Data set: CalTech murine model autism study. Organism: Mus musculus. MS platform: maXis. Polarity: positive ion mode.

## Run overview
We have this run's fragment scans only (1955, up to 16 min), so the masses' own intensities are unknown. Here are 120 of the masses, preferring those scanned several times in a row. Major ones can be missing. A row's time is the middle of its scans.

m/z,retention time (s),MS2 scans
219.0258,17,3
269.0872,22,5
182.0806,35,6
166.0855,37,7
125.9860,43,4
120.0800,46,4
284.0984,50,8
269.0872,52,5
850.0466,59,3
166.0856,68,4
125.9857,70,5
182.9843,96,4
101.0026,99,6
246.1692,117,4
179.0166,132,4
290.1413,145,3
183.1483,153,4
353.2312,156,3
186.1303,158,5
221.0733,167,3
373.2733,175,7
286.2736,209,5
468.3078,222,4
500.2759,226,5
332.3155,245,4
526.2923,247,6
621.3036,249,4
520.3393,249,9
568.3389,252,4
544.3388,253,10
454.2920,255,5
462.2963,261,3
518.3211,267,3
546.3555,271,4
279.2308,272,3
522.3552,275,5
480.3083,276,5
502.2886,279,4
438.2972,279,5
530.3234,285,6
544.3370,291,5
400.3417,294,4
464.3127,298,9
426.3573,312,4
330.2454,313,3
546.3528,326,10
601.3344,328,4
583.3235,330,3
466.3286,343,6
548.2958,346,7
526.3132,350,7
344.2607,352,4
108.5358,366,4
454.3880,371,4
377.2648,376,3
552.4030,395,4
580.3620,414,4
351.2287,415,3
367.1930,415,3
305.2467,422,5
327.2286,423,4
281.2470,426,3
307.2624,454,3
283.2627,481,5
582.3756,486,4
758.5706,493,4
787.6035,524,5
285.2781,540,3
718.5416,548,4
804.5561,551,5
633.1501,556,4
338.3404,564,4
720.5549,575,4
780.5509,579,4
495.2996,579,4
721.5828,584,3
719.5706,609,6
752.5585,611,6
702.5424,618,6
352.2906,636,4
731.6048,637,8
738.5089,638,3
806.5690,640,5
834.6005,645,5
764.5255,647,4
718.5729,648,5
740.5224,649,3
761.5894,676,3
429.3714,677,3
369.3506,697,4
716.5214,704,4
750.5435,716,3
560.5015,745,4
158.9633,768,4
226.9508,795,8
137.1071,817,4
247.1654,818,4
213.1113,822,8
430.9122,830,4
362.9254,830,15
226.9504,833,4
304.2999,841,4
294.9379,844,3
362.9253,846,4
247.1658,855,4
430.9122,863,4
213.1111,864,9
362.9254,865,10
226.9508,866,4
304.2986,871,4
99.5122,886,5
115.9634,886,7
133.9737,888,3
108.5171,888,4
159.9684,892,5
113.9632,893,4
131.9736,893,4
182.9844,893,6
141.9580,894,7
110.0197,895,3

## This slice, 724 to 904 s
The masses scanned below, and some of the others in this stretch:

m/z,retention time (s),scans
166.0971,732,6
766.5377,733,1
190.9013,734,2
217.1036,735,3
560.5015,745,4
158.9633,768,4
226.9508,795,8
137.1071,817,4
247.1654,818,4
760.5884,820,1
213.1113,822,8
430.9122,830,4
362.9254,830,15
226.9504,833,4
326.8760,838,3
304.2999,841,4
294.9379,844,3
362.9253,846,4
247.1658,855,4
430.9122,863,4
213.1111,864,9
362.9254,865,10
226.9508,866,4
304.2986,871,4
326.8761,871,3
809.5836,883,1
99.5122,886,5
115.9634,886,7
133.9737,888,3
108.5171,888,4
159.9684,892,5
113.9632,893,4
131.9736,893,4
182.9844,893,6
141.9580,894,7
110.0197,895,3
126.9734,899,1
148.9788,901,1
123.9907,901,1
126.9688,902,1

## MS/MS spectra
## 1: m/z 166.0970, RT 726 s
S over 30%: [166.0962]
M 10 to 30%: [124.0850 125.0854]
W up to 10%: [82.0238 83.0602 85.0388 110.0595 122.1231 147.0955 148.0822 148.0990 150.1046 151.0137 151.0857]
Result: The ion is C8H12N3O+. A better scan would help confirm this.

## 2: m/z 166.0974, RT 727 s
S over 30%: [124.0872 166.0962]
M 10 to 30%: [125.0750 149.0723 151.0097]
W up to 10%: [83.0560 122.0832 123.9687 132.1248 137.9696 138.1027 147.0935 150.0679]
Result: Best ion formula, uncertain: C8H12N3O+.

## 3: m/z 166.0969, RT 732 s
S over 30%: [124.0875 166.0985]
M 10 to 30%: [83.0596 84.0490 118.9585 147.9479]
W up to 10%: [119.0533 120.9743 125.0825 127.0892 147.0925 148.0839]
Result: Low-mass fragments fit 83.0596 C4H7N2+. Candidate ion formulas, none certain: C8H12N3O+, score 0.57. If right, neutral C8H11N3O, [M+H]+.

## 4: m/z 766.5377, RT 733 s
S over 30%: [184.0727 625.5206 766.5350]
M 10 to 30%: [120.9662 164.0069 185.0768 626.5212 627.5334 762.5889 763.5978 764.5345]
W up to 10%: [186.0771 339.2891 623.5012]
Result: Best ion formula, uncertain: C43H77NO8P+.

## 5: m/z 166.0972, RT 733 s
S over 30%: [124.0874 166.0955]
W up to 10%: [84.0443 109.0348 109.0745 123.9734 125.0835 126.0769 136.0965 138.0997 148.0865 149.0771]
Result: Likely formula C8H11N3O ([M+H]+, ion C8H12N3O+). Confidence 0.74.
Peak assignments:
  m/z 166.0955 C8H12N3O+ (precursor)
  m/z 148.0865 C8H10N3+
  m/z 124.0874 C6H10N3+
  m/z 84.0443 C4H6NO+
Ranked candidates for C8H11N3O [M+H]+:
  7% CC(=O)Nc1ccc(C)c(N)n1 (in silico)
  3% CC(=O)Nc1cc(C)cc(N)n1 (in silico)
  3% CC(=O)Nc1nc(N)ccc1C (in silico)
  87% other

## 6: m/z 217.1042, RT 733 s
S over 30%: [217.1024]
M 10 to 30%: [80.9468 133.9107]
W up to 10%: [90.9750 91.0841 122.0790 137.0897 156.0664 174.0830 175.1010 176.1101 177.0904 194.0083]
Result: Likely inorganic or metal-containing ion. A better scan would help confirm this. Confidence 0.78.

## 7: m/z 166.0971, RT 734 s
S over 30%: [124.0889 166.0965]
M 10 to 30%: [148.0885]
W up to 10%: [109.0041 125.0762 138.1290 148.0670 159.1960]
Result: The ion is C8H12N3O+. A better scan would help confirm this.

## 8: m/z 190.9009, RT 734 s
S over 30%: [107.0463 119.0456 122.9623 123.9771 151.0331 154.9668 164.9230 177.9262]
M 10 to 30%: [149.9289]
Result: Likely inorganic or metal-containing ion. Confidence 0.65.

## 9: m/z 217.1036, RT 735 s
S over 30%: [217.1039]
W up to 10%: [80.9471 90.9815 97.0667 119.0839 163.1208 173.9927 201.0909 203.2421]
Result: Likely inorganic or metal-containing ion. A better scan would help confirm this. Confidence 0.73.

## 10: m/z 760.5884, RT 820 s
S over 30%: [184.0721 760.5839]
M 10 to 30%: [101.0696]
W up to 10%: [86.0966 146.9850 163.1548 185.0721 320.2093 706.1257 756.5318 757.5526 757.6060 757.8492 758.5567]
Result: Likely formula C42H82NO8P ([M+H]+, ion C42H83NO8P+). Confidence 0.88. Class: Glycerophospholipids. A better scan would help confirm this.
Peak assignments:
  m/z 760.5839 C42H83NO8P+ (precursor)
  m/z 184.0721 C5H15NO4P+

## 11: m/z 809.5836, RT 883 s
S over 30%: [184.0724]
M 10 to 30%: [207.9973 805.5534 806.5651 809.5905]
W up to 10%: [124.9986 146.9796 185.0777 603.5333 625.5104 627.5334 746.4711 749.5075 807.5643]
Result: Best ion formula, uncertain: C46H83NO8P+. The selected precursor is its M+1 isotope peak. Confidence 0.54.

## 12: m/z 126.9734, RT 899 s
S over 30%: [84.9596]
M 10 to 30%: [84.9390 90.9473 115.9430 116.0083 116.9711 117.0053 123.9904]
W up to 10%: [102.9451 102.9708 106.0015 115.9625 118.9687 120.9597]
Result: Likely inorganic or metal-containing ion. Confidence 0.65.

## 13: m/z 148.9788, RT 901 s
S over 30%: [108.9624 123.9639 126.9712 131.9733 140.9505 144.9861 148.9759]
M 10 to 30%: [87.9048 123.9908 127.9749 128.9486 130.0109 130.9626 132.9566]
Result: Likely inorganic or metal-containing ion. Confidence 0.65.

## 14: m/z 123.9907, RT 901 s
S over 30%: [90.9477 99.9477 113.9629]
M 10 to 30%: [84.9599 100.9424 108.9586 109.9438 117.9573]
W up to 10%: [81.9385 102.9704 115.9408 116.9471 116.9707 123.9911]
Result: Likely inorganic or metal-containing ion. Confidence 0.80.

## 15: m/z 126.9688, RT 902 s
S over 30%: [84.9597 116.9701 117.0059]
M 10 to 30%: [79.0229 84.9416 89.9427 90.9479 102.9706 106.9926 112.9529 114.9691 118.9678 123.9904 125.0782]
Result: Likely inorganic or metal-containing ion. Confidence 0.65.

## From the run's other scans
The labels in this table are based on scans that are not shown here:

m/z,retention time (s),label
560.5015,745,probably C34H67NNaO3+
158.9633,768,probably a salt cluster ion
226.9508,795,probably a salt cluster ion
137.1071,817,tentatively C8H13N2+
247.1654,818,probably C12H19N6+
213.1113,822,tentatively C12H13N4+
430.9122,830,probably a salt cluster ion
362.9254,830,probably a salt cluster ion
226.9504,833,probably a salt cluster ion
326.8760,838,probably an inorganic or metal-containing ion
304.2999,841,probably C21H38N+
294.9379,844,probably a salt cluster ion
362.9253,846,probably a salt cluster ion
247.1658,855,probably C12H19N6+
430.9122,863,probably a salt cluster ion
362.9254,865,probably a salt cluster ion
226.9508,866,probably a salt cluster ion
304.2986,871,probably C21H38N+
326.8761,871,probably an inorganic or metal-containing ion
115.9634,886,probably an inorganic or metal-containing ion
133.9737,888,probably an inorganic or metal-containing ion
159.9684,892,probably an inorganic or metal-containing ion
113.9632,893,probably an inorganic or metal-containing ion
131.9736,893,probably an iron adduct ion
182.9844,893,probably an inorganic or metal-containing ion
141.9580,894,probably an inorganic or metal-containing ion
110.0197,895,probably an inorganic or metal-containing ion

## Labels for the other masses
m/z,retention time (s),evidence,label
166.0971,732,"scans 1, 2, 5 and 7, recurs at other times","probably C8H11N3O [M+H]+ (perhaps background, or a peak's tail)"
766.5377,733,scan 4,tentatively C43H77NO8P+
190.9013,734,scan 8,probably an inorganic or metal-containing ion
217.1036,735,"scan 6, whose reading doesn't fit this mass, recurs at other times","no label (perhaps background, or a peak's tail)"
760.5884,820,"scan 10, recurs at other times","probably C42H82NO8P [M+H]+ (perhaps background, or a peak's tail)"
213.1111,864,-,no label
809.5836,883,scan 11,perhaps an isotope peak of C46H83NO8P+
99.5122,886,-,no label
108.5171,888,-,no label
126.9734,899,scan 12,probably an inorganic or metal-containing ion
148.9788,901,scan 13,probably an inorganic or metal-containing ion
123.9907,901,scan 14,probably an inorganic or metal-containing ion
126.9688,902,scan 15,probably an inorganic or metal-containing ion